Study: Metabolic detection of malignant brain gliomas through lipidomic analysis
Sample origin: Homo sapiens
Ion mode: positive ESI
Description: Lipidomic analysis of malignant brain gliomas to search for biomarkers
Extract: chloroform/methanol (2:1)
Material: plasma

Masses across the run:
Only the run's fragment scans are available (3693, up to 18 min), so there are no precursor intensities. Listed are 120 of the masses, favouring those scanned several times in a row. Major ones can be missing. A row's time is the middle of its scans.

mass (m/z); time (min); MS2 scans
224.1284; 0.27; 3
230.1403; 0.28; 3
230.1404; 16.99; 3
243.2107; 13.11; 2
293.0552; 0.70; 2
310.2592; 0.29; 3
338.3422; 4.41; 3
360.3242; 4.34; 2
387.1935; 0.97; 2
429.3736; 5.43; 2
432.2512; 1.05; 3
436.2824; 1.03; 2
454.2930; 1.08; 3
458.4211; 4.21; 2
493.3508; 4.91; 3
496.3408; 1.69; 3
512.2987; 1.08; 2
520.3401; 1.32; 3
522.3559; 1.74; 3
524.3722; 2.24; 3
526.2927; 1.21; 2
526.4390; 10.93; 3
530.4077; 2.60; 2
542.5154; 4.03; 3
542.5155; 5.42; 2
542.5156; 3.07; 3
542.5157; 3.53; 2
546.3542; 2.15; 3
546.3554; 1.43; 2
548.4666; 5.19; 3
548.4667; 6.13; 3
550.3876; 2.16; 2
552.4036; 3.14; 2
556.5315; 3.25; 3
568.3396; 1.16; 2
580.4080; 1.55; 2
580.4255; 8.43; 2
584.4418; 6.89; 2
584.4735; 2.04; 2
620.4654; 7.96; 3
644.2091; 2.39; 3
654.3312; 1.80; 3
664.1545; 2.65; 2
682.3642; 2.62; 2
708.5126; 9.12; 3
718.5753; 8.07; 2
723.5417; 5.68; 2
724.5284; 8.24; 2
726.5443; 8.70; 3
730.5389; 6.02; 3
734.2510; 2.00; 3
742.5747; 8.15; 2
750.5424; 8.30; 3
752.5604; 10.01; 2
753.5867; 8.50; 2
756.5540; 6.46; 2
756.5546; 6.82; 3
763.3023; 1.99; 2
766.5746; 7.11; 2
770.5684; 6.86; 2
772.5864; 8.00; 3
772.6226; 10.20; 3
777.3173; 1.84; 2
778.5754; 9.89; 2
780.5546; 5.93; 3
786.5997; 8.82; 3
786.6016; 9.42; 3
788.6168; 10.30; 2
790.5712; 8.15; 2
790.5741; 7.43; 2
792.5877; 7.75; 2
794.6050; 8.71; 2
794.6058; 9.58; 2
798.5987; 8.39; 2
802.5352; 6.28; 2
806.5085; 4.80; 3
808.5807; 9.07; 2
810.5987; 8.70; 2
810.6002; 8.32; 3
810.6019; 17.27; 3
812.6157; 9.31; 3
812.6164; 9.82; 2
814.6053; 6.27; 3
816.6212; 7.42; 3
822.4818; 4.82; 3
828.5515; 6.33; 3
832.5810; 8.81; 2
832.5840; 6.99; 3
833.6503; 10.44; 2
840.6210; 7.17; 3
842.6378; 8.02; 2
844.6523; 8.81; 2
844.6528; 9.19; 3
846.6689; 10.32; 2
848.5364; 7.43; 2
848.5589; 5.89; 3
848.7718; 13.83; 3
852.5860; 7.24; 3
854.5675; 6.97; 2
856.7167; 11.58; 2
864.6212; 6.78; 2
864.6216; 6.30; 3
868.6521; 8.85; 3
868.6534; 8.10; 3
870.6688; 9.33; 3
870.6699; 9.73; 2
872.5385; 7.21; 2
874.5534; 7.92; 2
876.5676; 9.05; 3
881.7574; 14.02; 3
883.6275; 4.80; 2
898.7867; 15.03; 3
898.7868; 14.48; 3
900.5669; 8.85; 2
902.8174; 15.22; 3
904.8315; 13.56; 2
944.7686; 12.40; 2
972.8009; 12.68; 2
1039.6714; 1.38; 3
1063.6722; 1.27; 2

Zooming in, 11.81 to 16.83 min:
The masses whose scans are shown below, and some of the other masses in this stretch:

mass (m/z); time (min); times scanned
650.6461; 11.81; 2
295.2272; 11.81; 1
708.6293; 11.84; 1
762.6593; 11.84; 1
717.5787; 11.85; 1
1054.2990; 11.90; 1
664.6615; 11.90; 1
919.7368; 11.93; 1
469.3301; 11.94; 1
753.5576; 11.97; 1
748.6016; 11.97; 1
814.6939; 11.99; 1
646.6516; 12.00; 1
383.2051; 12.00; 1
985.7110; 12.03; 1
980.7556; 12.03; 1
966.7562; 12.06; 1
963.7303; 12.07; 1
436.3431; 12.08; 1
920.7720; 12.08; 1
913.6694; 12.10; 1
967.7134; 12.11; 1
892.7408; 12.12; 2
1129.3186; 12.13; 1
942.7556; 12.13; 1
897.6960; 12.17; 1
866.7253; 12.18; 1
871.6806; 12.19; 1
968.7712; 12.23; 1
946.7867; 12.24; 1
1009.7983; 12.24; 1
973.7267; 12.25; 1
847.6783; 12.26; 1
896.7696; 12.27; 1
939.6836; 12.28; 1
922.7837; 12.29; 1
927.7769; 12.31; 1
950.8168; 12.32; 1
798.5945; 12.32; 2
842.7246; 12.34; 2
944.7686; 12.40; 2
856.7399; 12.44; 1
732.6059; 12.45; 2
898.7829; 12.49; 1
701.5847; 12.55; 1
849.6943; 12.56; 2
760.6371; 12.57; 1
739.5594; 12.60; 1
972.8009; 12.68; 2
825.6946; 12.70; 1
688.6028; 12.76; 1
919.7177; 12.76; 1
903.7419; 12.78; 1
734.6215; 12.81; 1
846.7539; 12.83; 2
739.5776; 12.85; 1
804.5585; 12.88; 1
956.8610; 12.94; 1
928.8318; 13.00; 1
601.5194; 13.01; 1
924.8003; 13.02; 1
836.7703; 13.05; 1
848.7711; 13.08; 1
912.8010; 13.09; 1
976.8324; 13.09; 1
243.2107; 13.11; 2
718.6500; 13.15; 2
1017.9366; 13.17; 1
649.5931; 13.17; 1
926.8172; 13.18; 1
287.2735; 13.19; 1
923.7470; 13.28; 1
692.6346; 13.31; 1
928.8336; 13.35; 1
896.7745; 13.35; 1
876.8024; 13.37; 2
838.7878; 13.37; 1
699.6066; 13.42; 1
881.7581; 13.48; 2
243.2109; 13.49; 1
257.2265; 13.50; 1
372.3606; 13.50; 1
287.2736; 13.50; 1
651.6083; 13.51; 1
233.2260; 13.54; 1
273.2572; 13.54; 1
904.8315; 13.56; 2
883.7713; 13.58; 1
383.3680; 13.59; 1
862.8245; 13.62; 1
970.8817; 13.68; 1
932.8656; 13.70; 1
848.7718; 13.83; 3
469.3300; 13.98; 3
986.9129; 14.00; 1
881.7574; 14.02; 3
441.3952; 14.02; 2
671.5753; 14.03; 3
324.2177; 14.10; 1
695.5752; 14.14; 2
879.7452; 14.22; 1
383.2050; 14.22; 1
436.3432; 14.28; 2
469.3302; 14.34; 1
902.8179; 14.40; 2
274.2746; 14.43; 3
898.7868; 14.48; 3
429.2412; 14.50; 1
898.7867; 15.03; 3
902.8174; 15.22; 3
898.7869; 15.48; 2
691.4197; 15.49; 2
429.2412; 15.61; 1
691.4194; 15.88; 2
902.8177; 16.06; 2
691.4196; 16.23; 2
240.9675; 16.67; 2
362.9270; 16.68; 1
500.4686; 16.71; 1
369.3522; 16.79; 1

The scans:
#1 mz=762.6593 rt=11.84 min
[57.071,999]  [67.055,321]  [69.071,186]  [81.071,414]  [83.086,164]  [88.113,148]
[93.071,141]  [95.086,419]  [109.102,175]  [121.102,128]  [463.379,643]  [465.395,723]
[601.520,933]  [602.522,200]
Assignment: Ion formula C47H88NO6+; adduct and structure open. Estimated probability 1.00. Class: Glycerolipids.
Peak formulas, by exact mass: 601.520 C39H69O4+; 465.395 C29H53O4+; 463.379 C29H51O4+; 121.102 C9H13+; 109.102 C8H13+; 95.086 C7H11+; 93.071 C7H9+; 83.086 C6H11+; 81.071 C6H9+; 69.071 C5H9+; 67.055 C5H7+; 57.071 C4H9+

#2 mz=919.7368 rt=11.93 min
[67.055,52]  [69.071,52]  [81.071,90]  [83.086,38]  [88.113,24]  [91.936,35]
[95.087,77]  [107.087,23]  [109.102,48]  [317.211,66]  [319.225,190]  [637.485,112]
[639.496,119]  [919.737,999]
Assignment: Tentative composition C57H100NaO7+.
Peak formulas, by exact mass: 919.737 C57H100NaO7+ (precursor); 639.496 C39H68NaO5+; 319.225 C18H32NaO3+; 317.211 C18H30NaO3+; 109.102 C8H13+; 107.087 C8H11+; 95.087 C7H11+; 83.086 C6H11+; 81.071 C6H9+; 69.071 C5H9+; 67.055 C5H7+

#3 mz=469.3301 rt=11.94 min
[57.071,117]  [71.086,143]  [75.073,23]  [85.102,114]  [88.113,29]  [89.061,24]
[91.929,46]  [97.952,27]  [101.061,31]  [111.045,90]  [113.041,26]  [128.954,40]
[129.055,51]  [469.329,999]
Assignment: Low-mass fragments fit 101.061 C5H9O2+, 89.061 C4H9O2+, 88.113 C5H14N+, 85.102 C6H13+, 71.086 C5H11+, 57.071 C4H9+.

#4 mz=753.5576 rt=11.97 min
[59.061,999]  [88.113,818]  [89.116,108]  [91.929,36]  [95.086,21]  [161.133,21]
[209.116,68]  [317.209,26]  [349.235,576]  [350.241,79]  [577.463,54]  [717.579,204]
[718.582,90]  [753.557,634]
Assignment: Tentative composition C49H78KO3+. Another ion of the same compound would help confirm this. Some main peaks are unassigned, so the spectrum may be mixed.

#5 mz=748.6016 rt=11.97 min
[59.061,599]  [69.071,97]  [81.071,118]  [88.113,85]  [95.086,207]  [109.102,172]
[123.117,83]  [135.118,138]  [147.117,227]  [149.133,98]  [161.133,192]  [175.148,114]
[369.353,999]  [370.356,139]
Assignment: Low-mass fragments fit 161.133 C12H17+, 149.133 C11H17+, 147.117 C11H15+, 135.118 C10H15+, 123.117 C9H15+, 109.102 C8H13+, 95.086 C7H11+, 88.113 C5H14N+, 81.071 C6H9+, 69.071 C5H9+, 59.061 C2H7N2+.

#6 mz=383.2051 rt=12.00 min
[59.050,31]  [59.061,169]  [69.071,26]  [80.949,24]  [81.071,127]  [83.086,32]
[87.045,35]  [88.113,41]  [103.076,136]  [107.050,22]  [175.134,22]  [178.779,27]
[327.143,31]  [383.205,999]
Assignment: Tentative composition C18H32NaO7+. Estimated probability 0.72.
Peak formulas, by exact mass: 383.205 C18H32NaO7+ (precursor); 327.143 C14H24NaO7+; 175.134 C9H19O3+; 107.050 C7H7O+; 103.076 C5H11O2+; 87.045 C4H7O2+; 83.086 C6H11+; 81.071 C6H9+; 69.071 C5H9+; 59.050 C3H7O+

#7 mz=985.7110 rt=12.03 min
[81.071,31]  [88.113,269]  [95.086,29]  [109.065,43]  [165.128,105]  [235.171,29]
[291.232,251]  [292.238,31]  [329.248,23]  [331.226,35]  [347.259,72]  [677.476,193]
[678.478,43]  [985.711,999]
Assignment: Likely formula C60H98O9 ([M+Na]+, ion C60H98NaO9+). Another ion of the same compound would help confirm this. Estimated probability 0.80.
Peak formulas, by exact mass: 985.711 C60H98NaO9+ (precursor); 677.476 C41H66NaO6+; 331.226 C19H32NaO3+; 235.171 C15H23O2+; 165.128 C11H17O+; 109.065 C7H9O+; 95.086 C7H11+; 81.071 C6H9+

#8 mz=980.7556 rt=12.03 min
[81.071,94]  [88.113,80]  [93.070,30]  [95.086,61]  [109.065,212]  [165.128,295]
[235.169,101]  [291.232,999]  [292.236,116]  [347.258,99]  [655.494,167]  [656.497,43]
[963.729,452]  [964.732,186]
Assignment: Appears at about the same time as scan 7, and together they fit one molecule, C60H98O9, as [M+Na]+ there and [M+NH4]+ here. The ion is then C60H102NO9+.
Possible structures for C60H98O9 [M+NH4]+ (probability): CCCCCc1cc(C)c(CCCCCCCCC(=O)OCC(COC(=O)CCCCCCCCc2oc(CCCCC)cc2C)OC(=O)CCCCCCCCc2oc(CCCCC)cc2C)o1 (in silico): 0.15; not listed: 0.85
Peak formulas, by exact mass: 963.729 C60H99O9+; 655.494 C41H67O6+; 347.258 C22H35O3+; 291.232 C19H31O2+; 235.169 C15H23O2+; 165.128 C11H17O+; 109.065 C7H9O+; 95.086 C7H11+; 81.071 C6H9+

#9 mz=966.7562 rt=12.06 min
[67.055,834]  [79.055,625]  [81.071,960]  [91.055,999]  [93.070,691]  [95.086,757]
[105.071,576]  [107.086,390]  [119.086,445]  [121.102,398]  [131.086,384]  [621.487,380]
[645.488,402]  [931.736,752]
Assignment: Ion formula C63H100NO6+; adduct and structure open. Estimated probability 1.00. Class: Glycerolipids.
Peak formulas, by exact mass: 645.488 C43H65O4+; 131.086 C10H11+; 121.102 C9H13+; 119.086 C9H11+; 107.086 C8H11+; 105.071 C8H9+; 95.086 C7H11+; 93.070 C7H9+; 91.055 C7H7+; 81.071 C6H9+; 79.055 C6H7+; 67.055 C5H7+

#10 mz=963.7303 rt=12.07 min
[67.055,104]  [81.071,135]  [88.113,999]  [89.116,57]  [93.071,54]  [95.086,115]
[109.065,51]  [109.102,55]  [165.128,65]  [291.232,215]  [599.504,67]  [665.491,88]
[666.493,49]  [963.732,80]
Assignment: Elutes with scan 7, and together they fit one molecule, C60H98O9, as [M+Na]+ there and [M+H]+ here. Without that clue: Low-mass fragments fit 109.102 C8H13+, 95.086 C7H11+, 93.071 C7H9+, 88.113 C5H14N+, 81.071 C6H9+, 67.055 C5H7+.

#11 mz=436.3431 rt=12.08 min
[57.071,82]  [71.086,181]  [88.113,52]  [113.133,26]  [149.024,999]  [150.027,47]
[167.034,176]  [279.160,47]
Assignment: Likely formula C26H42O4 ([M+NH4]+, ion C26H46NO4+). Estimated probability 0.93. Class: Benzene and substituted derivatives.
Possible structures for C26H42O4 [M+NH4]+ (probability): Dinonyl phthalate, CCCCCCCCCOC(=O)c1ccccc1C(=O)OCCCCCCCCC: 0.11; Octyl decyl phthalate, CCCCCCCCCCOC(=O)c1ccccc1C(=O)OCCCCCCCC: 0.05; 1-O-heptyl 2-O-undecyl benzene-1,2-dicarboxylate, CCCCCCCCCCCOC(=O)c1ccccc1C(=O)OCCCCCCC: 0.04; bis(2-ethylheptyl) benzene-1,2-dicarboxylate, CCCCCC(CC)COC(=O)c1ccccc1C(=O)OCC(CC)CCCCC: 0.03; not listed: 0.77
Peak formulas, by exact mass: 279.160 C16H23O4+; 167.034 C8H7O4+; 149.024 C8H5O3+; 71.086 C5H11+; 57.071 C4H9+

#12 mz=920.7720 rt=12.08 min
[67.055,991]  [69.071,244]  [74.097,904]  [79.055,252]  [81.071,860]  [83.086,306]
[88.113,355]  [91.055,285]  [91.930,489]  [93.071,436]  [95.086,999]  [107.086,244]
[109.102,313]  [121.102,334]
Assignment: Ion formula C59H102NO6+; adduct and structure open. Estimated probability 1.00. Class: Glycerolipids.
Peak formulas, by exact mass: 121.102 C9H13+; 109.102 C8H13+; 107.086 C8H11+; 95.086 C7H11+; 93.071 C7H9+; 91.055 C7H7+; 83.086 C6H11+; 81.071 C6H9+; 79.055 C6H7+; 69.071 C5H9+; 67.055 C5H7+

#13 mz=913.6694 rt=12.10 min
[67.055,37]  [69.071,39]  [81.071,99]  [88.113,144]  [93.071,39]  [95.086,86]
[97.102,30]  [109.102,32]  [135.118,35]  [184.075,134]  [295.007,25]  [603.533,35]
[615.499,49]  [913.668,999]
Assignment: Low-mass fragments fit 135.118 C10H15+, 109.102 C8H13+, 97.102 C7H13+, 95.086 C7H11+, 93.071 C7H9+, 88.113 C5H14N+, 81.071 C6H9+, 69.071 C5H9+, 67.055 C5H7+.

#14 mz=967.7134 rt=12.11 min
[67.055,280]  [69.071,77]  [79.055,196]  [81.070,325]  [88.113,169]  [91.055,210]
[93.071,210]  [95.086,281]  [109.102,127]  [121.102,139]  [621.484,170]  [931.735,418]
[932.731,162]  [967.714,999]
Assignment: Low-mass fragments fit 121.102 C9H13+, 109.102 C8H13+, 95.086 C7H11+, 93.071 C7H9+, 91.055 C7H7+, 88.113 C5H14N+, 81.070 C6H9+, 79.055 C6H7+, 69.071 C5H9+, 67.055 C5H7+.

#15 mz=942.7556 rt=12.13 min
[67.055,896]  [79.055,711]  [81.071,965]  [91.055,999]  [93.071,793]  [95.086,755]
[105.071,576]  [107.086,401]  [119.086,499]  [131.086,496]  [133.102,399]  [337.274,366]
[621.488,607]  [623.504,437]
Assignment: Ion formula C59H101NNaO6+; adduct and structure open. Another ion of the same compound would help confirm this. Estimated probability 0.98.
Peak formulas, by exact mass: 133.102 C10H13+; 131.086 C10H11+; 119.086 C9H11+; 107.086 C8H11+; 105.071 C8H9+; 95.086 C7H11+; 93.071 C7H9+; 91.055 C7H7+; 81.071 C6H9+; 79.055 C6H7+; 67.055 C5H7+

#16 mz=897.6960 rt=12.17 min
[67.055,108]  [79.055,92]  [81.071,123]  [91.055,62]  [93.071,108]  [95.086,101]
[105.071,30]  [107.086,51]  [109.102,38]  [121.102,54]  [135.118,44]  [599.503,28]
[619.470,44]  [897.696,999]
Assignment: Likely formula C57H94O6 ([M+Na]+, ion C57H94NaO6+). Estimated probability 0.92. Class: Glycerolipids.
Peak formulas, by exact mass: 897.696 C57H94NaO6+ (precursor); 619.470 C39H64NaO4+; 135.118 C10H15+; 121.102 C9H13+; 109.102 C8H13+; 107.086 C8H11+; 105.071 C8H9+; 95.086 C7H11+; 93.071 C7H9+; 91.055 C7H7+; 81.071 C6H9+; 79.055 C6H7+; 67.055 C5H7+

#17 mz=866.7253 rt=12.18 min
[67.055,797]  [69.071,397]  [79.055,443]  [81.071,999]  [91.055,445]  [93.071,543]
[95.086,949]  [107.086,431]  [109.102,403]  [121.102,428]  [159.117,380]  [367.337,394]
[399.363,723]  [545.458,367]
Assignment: Ion formula C55H96NO6+; adduct and structure open. Estimated probability 0.93. Class: Glycerolipids.
Peak formulas, by exact mass: 545.458 C35H61O4+; 399.363 C28H47O+; 367.337 C27H43+; 159.117 C12H15+; 121.102 C9H13+; 109.102 C8H13+; 107.086 C8H11+; 95.086 C7H11+; 93.071 C7H9+; 91.055 C7H7+; 81.071 C6H9+; 79.055 C6H7+; 69.071 C5H9+; 67.055 C5H7+

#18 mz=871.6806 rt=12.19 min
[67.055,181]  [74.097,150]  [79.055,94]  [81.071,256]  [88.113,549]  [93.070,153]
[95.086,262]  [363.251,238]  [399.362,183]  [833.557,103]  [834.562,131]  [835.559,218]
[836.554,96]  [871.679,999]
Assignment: Ion formula C55H92NaO6+; adduct and structure open. Estimated probability 0.92. Class: Glycerolipids. Another ion of the same compound would help confirm this.
Peak formulas, by exact mass: 871.679 C55H92NaO6+ (precursor); 363.251 C20H36NaO4+; 95.086 C7H11+; 93.070 C7H9+; 81.071 C6H9+; 79.055 C6H7+; 67.055 C5H7+

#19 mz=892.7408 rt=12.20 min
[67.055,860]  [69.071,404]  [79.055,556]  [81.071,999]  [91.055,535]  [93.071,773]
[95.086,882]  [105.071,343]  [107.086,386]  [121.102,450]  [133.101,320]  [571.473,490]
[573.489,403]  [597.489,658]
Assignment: Elutes with scan 16, and together they fit one molecule, C57H94O6, as [M+Na]+ there and [M+NH4]+ here. triacylglycerol; TG 54:8; C57H94O6; [M+NH4]+.
Peak formulas, by exact mass: 597.489 C39H65O4+; 573.489 C37H65O4+; 571.473 C37H63O4+; 133.101 C10H13+; 121.102 C9H13+; 107.086 C8H11+; 105.071 C8H9+; 95.086 C7H11+; 93.071 C7H9+; 91.055 C7H7+; 81.071 C6H9+; 79.055 C6H7+; 69.071 C5H9+; 67.055 C5H7+

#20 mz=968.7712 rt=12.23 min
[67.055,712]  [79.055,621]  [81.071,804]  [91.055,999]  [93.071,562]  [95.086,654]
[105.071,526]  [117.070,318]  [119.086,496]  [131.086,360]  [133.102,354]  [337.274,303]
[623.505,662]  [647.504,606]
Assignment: Level 3: TG 60:12 | C63H98O6 | [M+NH4]+. Only the total of carbons and double bonds is known.
Peak formulas, by exact mass: 647.504 C43H67O4+; 623.505 C41H67O4+; 337.274 C21H37O3+; 133.102 C10H13+; 131.086 C10H11+; 119.086 C9H11+; 117.070 C9H9+; 105.071 C8H9+; 95.086 C7H11+; 93.071 C7H9+; 91.055 C7H7+; 81.071 C6H9+; 79.055 C6H7+; 67.055 C5H7+

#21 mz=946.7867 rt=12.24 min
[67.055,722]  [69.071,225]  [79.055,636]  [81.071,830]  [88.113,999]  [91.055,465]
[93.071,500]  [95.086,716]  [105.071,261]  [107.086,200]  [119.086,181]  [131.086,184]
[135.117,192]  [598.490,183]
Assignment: Low-mass fragments fit 135.117 C10H15+, 131.086 C10H11+, 119.086 C9H11+, 107.086 C8H11+, 105.071 C8H9+, 95.086 C7H11+, 93.071 C7H9+, 91.055 C7H7+, 88.113 C5H14N+, 81.071 C6H9+, 79.055 C6H7+, 69.071 C5H9+, 67.055 C5H7+.

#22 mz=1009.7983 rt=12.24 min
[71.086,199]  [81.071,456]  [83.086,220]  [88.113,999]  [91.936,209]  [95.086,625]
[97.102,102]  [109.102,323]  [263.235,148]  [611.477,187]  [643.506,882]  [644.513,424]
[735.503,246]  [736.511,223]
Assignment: Ion formula C65H105N2O6+; adduct and structure open. Another ion of the same compound would help confirm this. Estimated probability 0.96.
Peak formulas, by exact mass: 736.511 C49H68O5+•; 643.506 C39H67N2O5+; 263.235 C13H31N2O3+; 109.102 C8H13+; 97.102 C7H13+; 95.086 C7H11+; 88.113 C5H14N+; 83.086 C6H11+; 81.071 C6H9+; 71.086 C5H11+

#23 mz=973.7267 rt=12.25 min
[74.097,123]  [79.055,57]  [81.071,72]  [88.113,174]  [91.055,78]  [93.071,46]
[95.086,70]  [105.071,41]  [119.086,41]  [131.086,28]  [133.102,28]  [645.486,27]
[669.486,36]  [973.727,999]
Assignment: Comes out with scan 20, and the two masses fit one molecule, C63H98O6, as [M+NH4]+ there and [M+Na]+ here. That would make the ion C63H98NaO6+.
Peak formulas, by exact mass: 973.727 C63H98NaO6+ (precursor); 669.486 C43H66NaO4+; 645.486 C41H66NaO4+; 133.102 C10H13+; 131.086 C10H11+; 119.086 C9H11+; 105.071 C8H9+; 95.086 C7H11+; 93.071 C7H9+; 91.055 C7H7+; 81.071 C6H9+; 79.055 C6H7+

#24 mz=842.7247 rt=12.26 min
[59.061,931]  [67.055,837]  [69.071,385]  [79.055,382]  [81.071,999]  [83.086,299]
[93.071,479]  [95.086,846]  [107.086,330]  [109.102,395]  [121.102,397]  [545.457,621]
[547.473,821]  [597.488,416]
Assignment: Level 3: TG 50:5 | C53H92O6 | [M+NH4]+. Only the total of carbons and double bonds is known.
Peak formulas, by exact mass: 597.488 C39H65O4+; 547.473 C35H63O4+; 545.457 C35H61O4+; 121.102 C9H13+; 109.102 C8H13+; 107.086 C8H11+; 95.086 C7H11+; 93.071 C7H9+; 83.086 C6H11+; 81.071 C6H9+; 79.055 C6H7+; 69.071 C5H9+; 67.055 C5H7+

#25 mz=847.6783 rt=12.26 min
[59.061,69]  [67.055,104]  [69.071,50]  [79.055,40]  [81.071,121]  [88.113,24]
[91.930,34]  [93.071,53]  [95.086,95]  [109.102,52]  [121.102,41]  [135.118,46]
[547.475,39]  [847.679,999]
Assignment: Comes out with scan 24, and together they fit one molecule, C53H92O6, as [M+NH4]+ there and [M+Na]+ here. The ion is then C53H92NaO6+.
Peak formulas, by exact mass: 847.679 C53H92NaO6+ (precursor); 135.118 C10H15+; 121.102 C9H13+; 109.102 C8H13+; 95.086 C7H11+; 93.071 C7H9+; 81.071 C6H9+; 79.055 C6H7+; 69.071 C5H9+; 67.055 C5H7+

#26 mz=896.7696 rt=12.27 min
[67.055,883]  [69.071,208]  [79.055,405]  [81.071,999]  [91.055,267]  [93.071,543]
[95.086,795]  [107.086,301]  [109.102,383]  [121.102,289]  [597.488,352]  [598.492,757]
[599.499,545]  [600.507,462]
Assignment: Tentative composition C57H102NO6+.
Peak formulas, by exact mass: 597.488 C39H65O4+; 121.102 C9H13+; 109.102 C8H13+; 107.086 C8H11+; 95.086 C7H11+; 93.071 C7H9+; 91.055 C7H7+; 81.071 C6H9+; 79.055 C6H7+; 69.071 C5H9+; 67.055 C5H7+

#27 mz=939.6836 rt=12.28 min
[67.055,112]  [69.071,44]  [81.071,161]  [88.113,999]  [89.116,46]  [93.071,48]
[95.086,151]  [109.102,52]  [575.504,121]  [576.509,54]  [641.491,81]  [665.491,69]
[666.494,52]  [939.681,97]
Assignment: Ion formula C59H96KO6+; adduct and structure open. Another ion of the same compound would help confirm this. Some main peaks are unassigned, so the spectrum may be mixed.

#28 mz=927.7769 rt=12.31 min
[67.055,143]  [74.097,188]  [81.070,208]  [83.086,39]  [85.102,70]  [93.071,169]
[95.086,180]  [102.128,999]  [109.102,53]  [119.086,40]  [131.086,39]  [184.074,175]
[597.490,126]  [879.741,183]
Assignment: Ion formula C57H103N2O7+; adduct and structure open. Another ion of the same compound would help confirm this. Estimated probability 0.90.
Peak formulas, by exact mass: 119.086 C9H11+; 109.102 C8H13+; 102.128 C6H16N+; 95.086 C7H11+; 93.071 C7H9+; 85.102 C6H13+; 81.070 C6H9+; 74.097 C4H12N+; 67.055 C5H7+

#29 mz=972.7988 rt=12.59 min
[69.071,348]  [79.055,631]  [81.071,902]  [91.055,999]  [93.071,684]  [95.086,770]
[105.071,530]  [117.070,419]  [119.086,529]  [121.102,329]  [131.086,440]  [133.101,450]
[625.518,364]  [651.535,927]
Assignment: [M+NH4]+ of TG 60:10, C63H102O6 (rule-based lipid annotation).
Peak formulas, by exact mass: 651.535 C43H71O4+; 133.101 C10H13+; 131.086 C10H11+; 121.102 C9H13+; 119.086 C9H11+; 117.070 C9H9+; 105.071 C8H9+; 95.086 C7H11+; 93.071 C7H9+; 91.055 C7H7+; 81.071 C6H9+; 79.055 C6H7+; 69.071 C5H9+

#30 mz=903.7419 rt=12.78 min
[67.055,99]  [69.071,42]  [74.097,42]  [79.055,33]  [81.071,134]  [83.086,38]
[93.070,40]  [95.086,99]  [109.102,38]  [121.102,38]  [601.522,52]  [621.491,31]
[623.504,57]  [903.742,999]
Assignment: Likely formula C57H100O6 ([M+Na]+, ion C57H100NaO6+). Estimated probability 0.90. Class: Glycerolipids.
Peak formulas, by exact mass: 903.742 C57H100NaO6+ (precursor); 121.102 C9H13+; 109.102 C8H13+; 95.086 C7H11+; 93.070 C7H9+; 83.086 C6H11+; 81.071 C6H9+; 79.055 C6H7+; 69.071 C5H9+; 67.055 C5H7+

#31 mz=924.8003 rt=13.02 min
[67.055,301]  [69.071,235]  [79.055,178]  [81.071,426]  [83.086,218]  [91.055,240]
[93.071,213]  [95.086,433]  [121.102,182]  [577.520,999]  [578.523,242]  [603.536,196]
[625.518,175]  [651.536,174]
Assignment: Tentative composition C59H106NO6+.
Peak formulas, by exact mass: 651.536 C43H71O4+; 603.536 C39H71O4+; 577.520 C37H69O4+; 121.102 C9H13+; 95.086 C7H11+; 93.071 C7H9+; 91.055 C7H7+; 83.086 C6H11+; 81.071 C6H9+; 79.055 C6H7+; 69.071 C5H9+; 67.055 C5H7+

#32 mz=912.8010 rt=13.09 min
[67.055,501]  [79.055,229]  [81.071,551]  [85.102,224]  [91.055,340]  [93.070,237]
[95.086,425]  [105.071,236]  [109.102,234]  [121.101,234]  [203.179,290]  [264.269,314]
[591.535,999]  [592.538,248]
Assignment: Ion formula C58H106NO6+; adduct and structure open. Estimated probability 0.99. Class: Glycerolipids.
Peak formulas, by exact mass: 591.535 C38H71O4+; 264.269 C18H34N+; 203.179 C15H23+; 121.101 C9H13+; 109.102 C8H13+; 105.071 C8H9+; 95.086 C7H11+; 93.070 C7H9+; 91.055 C7H7+; 85.102 C6H13+; 81.071 C6H9+; 79.055 C6H7+; 67.055 C5H7+

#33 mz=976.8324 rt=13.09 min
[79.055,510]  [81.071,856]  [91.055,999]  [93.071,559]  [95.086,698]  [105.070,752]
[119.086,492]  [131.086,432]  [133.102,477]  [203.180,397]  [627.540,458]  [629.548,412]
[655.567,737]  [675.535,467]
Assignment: Ion formula C63H110NO6+; adduct and structure open. Estimated probability 0.99. Class: Glycerolipids.
Peak formulas, by exact mass: 675.535 C45H71O4+; 655.567 C43H75O4+; 203.180 C15H23+; 133.102 C10H13+; 131.086 C10H11+; 119.086 C9H11+; 105.070 C8H9+; 95.086 C7H11+; 93.071 C7H9+; 91.055 C7H7+; 81.071 C6H9+; 79.055 C6H7+

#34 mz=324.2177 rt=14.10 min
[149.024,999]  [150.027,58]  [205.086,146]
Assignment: Tentatively 2-O-(3-methylbutyl) 1-O-pentyl benzene-1,2-dicarboxylate, CCCCCOC(=O)c1ccccc1C(=O)OCCC(C)C or a related isomer (C18H26O4, [M+NH4]+). Estimated probability 0.51. Class: Benzene and substituted derivatives.
Peak formulas, by exact mass: 149.024 C8H5O3+

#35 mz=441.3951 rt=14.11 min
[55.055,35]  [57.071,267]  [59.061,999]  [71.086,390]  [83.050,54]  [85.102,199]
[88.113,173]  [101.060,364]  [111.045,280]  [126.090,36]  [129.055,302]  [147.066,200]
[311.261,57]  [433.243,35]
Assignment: Likely formula C27H52O4 ([M+H]+, ion C27H53O4+). Estimated probability 0.90. Class: Fatty Acyls.
Possible structures for C27H52O4 [M+H]+ (probability): CCCCCCCCCCCCCOC(=O)CCCCC(=O)OCCCCCCCC (in silico): 0.14; not listed: 0.86
Peak formulas, by exact mass: 311.261 C19H35O3+; 147.066 C6H11O4+; 129.055 C6H9O3+; 111.045 C6H7O2+; 101.060 C5H9O2+; 85.102 C6H13+; 83.050 C5H7O+; 71.086 C5H11+; 57.071 C4H9+

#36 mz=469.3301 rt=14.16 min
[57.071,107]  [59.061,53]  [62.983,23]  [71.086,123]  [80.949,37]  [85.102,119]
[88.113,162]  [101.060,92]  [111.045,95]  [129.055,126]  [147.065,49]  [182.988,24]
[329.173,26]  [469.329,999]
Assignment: Tentative composition C28H46NaO4+. Another ion of the same compound would help confirm this. Estimated probability 0.69.
Peak formulas, by exact mass: 469.329 C28H46NaO4+ (precursor); 329.173 C18H26NaO4+; 147.065 C6H11O4+; 129.055 C6H9O3+; 111.045 C6H7O2+; 101.060 C5H9O2+; 85.102 C6H13+; 71.086 C5H11+; 57.071 C4H9+

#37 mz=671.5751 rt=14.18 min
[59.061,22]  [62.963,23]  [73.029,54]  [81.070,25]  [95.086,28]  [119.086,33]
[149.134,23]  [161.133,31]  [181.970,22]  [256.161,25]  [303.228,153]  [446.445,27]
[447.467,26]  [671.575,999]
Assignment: Ion formula C45H76NaO2+; adduct and structure open. This scan alone may not settle the call.

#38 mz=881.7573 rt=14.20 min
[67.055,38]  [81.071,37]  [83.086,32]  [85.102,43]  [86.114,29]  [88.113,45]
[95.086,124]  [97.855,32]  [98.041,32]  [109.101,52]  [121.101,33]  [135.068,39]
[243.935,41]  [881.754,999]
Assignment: Low-mass fragments fit 121.101 C9H13+, 109.101 C8H13+, 95.086 C7H11+, 88.113 C5H14N+, 85.102 C6H13+, 83.086 C6H11+, 81.071 C6H9+, 67.055 C5H7+.

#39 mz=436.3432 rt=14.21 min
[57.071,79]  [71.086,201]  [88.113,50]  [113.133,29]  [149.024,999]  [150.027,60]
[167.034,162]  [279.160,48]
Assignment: Likely formula C26H42O4 ([M+NH4]+, ion C26H46NO4+). Estimated probability 0.92. Class: Benzene and substituted derivatives.
Possible structures for C26H42O4 [M+NH4]+ (probability): Dinonyl phthalate, CCCCCCCCCOC(=O)c1ccccc1C(=O)OCCCCCCCCC: 0.11; Octyl decyl phthalate, CCCCCCCCCCOC(=O)c1ccccc1C(=O)OCCCCCCCC: 0.05; 1-O-heptyl 2-O-undecyl benzene-1,2-dicarboxylate, CCCCCCCCCCCOC(=O)c1ccccc1C(=O)OCCCCCCC: 0.04; bis(2-ethylheptyl) benzene-1,2-dicarboxylate, CCCCCC(CC)COC(=O)c1ccccc1C(=O)OCC(CC)CCCCC: 0.03; not listed: 0.77
Peak formulas, by exact mass: 279.160 C16H23O4+; 167.034 C8H7O4+; 149.024 C8H5O3+; 71.086 C5H11+; 57.071 C4H9+

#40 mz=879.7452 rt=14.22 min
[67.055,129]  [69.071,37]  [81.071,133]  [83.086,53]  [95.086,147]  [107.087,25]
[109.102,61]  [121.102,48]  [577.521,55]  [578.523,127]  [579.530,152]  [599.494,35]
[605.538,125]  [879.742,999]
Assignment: Tentative composition C55H100NaO6+. Estimated probability 0.87. Class: Glycerolipids. This scan alone may not settle the call.
Peak formulas, by exact mass: 879.742 C55H100NaO6+ (precursor); 121.102 C9H13+; 109.102 C8H13+; 107.087 C8H11+; 95.086 C7H11+; 83.086 C6H11+; 81.071 C6H9+; 69.071 C5H9+; 67.055 C5H7+

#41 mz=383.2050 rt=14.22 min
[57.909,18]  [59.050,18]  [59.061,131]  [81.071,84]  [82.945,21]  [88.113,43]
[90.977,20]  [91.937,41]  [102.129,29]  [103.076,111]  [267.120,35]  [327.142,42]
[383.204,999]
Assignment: Tentative composition C18H32NaO7+.

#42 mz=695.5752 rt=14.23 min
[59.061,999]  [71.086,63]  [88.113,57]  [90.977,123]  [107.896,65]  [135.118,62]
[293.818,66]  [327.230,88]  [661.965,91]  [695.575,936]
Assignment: Tentative composition C47H76NaO2+. This scan alone may not settle the call. Some main peaks are unassigned, so the spectrum may be mixed.

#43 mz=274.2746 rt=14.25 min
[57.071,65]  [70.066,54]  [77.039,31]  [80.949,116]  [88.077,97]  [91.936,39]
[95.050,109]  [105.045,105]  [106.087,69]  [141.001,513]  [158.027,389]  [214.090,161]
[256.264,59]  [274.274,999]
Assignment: Ion formula C16H36NO2+; adduct and structure open. Some main peaks are unassigned, so the spectrum may be mixed.

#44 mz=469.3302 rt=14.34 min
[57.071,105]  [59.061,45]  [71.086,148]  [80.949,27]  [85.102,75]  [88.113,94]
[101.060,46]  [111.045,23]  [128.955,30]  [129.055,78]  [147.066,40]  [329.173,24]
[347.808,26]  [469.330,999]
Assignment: Tentative composition C28H46NaO4+. Another ion of the same compound would help confirm this. Estimated probability 0.75.
Peak formulas, by exact mass: 469.330 C28H46NaO4+ (precursor); 329.173 C18H26NaO4+; 147.066 C6H11O4+; 129.055 C6H9O3+; 111.045 C6H7O2+; 101.060 C5H9O2+; 85.102 C6H13+; 71.086 C5H11+; 57.071 C4H9+

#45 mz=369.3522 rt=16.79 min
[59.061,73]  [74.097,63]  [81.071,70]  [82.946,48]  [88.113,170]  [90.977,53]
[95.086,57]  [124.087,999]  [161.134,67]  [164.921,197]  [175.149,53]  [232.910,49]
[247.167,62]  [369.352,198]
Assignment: Ion formula C27H45+; adduct and structure open. This scan alone may not settle the call. Some main peaks are unassigned, so the spectrum may be mixed.

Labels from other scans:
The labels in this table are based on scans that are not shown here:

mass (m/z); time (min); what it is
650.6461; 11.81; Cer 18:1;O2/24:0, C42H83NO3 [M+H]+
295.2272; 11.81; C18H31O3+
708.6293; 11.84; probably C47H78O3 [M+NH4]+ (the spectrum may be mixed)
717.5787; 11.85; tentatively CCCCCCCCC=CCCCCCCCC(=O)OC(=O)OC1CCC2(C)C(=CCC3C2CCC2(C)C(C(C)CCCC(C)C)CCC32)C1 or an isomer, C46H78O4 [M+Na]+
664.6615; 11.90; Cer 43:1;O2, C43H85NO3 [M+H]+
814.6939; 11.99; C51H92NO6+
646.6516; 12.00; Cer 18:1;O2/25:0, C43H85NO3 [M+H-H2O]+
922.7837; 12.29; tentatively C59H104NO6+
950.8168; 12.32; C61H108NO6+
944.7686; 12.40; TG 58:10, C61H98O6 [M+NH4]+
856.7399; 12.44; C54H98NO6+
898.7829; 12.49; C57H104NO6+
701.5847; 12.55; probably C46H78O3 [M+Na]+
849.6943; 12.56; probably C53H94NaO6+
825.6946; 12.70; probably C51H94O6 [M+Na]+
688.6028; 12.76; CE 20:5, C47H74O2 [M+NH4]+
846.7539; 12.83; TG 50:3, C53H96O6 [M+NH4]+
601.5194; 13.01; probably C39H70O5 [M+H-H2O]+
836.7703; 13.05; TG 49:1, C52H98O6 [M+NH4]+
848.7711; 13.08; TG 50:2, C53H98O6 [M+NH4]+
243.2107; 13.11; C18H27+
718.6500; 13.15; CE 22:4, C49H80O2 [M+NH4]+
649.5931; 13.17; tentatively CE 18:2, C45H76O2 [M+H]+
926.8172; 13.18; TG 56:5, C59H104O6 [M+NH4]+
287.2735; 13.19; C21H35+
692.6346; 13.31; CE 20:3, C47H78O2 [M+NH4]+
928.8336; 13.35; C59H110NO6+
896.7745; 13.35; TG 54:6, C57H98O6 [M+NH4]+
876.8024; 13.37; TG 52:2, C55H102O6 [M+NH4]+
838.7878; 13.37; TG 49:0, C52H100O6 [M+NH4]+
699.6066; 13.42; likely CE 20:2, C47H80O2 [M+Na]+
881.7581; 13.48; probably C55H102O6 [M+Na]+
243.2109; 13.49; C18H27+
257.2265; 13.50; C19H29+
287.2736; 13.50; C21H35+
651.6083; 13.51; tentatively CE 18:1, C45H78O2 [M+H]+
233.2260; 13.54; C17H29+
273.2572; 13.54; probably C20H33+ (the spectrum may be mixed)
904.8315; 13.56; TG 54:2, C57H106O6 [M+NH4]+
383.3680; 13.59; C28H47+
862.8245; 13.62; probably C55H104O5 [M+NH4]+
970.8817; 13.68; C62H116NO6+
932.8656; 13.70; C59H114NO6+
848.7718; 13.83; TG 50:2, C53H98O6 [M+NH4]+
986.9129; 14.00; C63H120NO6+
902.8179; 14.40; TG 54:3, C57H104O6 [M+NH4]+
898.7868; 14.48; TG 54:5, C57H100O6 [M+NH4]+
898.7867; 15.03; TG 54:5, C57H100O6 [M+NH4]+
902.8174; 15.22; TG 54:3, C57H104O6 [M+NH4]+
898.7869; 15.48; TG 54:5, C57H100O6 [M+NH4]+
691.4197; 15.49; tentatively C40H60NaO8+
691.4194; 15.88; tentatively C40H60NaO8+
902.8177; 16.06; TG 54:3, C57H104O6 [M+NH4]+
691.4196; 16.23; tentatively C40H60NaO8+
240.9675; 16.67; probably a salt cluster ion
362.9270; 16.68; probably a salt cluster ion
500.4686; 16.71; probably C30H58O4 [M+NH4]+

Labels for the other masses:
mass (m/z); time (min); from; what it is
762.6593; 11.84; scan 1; C47H88NO6+
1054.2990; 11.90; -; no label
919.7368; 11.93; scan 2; tentatively C57H100NaO7+
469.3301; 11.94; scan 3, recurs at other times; no label (perhaps background, or a peak's tail)
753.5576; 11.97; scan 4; tentatively C49H78KO3+ (the spectrum may be mixed)
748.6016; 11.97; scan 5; no label
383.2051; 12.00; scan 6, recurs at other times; tentatively C18H32NaO7+ (perhaps background, or a peak's tail)
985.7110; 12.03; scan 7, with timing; probably [M+Na]+ of the molecule that gives 980.7556 (C60H98O9)
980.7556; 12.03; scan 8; probably C60H98O9 [M+NH4]+
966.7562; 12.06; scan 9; C63H100NO6+
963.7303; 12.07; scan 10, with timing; probably [M+H]+ of the molecule that gives 980.7556 (C60H98O9)
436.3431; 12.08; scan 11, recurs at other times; probably C26H42O4 [M+NH4]+ (perhaps background, or a peak's tail)
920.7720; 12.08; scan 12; C59H102NO6+
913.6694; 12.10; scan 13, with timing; probably [M+K]+ of the molecule that gives 892.7408 (TG 54:8)
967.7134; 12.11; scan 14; no label
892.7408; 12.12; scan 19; TG 54:8, C57H94O6 [M+NH4]+
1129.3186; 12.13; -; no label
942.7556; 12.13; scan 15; probably C59H101NNaO6+
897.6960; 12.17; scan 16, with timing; probably [M+Na]+ of the molecule that gives 892.7408 (TG 54:8)
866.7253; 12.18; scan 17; C55H96NO6+
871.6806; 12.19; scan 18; probably C55H92NaO6+
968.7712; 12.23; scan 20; TG 60:12, C63H98O6 [M+NH4]+
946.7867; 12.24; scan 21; no label
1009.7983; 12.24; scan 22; probably C65H105N2O6+
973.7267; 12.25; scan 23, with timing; probably [M+Na]+ of the molecule that gives 968.7712 (TG 60:12)
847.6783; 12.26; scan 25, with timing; probably [M+Na]+ of the molecule that gives 842.7246 (TG 50:5)
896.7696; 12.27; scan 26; tentatively C57H102NO6+
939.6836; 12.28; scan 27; probably C59H96KO6+ (the spectrum may be mixed)
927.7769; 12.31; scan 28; probably C57H103N2O7+
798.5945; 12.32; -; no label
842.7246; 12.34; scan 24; TG 50:5, C53H92O6 [M+NH4]+
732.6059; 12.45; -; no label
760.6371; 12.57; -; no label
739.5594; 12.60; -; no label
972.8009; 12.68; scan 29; TG 60:10, C63H102O6 [M+NH4]+
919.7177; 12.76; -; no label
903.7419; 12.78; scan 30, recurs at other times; probably C57H100O6 [M+Na]+ (perhaps background, or a peak's tail)
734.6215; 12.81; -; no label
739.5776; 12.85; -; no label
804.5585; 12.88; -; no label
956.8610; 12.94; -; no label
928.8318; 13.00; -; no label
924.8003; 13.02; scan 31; tentatively C59H106NO6+
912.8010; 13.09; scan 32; C58H106NO6+
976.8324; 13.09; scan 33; C63H110NO6+
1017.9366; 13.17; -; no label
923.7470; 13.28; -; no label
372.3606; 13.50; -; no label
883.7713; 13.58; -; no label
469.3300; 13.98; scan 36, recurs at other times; tentatively C28H46NaO4+ (perhaps background, or a peak's tail)
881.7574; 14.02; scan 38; no label
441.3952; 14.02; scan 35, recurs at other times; probably C27H52O4 [M+H]+ (perhaps background, or a peak's tail)
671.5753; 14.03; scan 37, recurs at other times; probably C45H76NaO2+ (perhaps background, or a peak's tail)
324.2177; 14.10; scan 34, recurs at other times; tentatively 2-O-(3-methylbutyl) 1-O-pentyl benzene-1,2-dicarboxylate or an isomer, C18H26O4 [M+NH4]+, usually a lab contaminant (perhaps background, or a peak's tail)
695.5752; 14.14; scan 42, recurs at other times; tentatively C47H76NaO2+ (the spectrum may be mixed) (perhaps background, or a peak's tail)
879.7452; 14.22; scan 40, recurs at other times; tentatively C55H100NaO6+ (perhaps background, or a peak's tail)
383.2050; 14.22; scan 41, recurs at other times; tentatively C18H32NaO7+ (perhaps background, or a peak's tail)
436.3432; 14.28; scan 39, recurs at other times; probably C26H42O4 [M+NH4]+ (perhaps background, or a peak's tail)
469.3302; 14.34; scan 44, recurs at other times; tentatively C28H46NaO4+ (perhaps background, or a peak's tail)
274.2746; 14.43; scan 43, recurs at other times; probably C16H36NO2+ (the spectrum may be mixed) (perhaps background, or a peak's tail)
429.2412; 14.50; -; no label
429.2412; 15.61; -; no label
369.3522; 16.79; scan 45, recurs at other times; probably C27H45+ (the spectrum may be mixed) (perhaps background, or a peak's tail)

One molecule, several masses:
- At 12.03 min, 3 masses probably come from one molecule, C60H98O9: 980.7556 [M+NH4]+, 963.7303 [M+H]+ and 985.7110 [M+Na]+.
- At 12.12 min, 3 masses probably come from one molecule, TG 54:8 (C57H94O6): 892.7408 [M+NH4]+, 897.6960 [M+Na]+ and 913.6694 [M+K]+.
- At 12.23 min, 2 masses probably come from one molecule, TG 60:12 (C63H98O6): 968.7712 [M+NH4]+ and 973.7267 [M+Na]+.
- At 12.34 min, 2 masses probably come from one molecule, TG 50:5 (C53H92O6): 842.7246 [M+NH4]+ and 847.6783 [M+Na]+.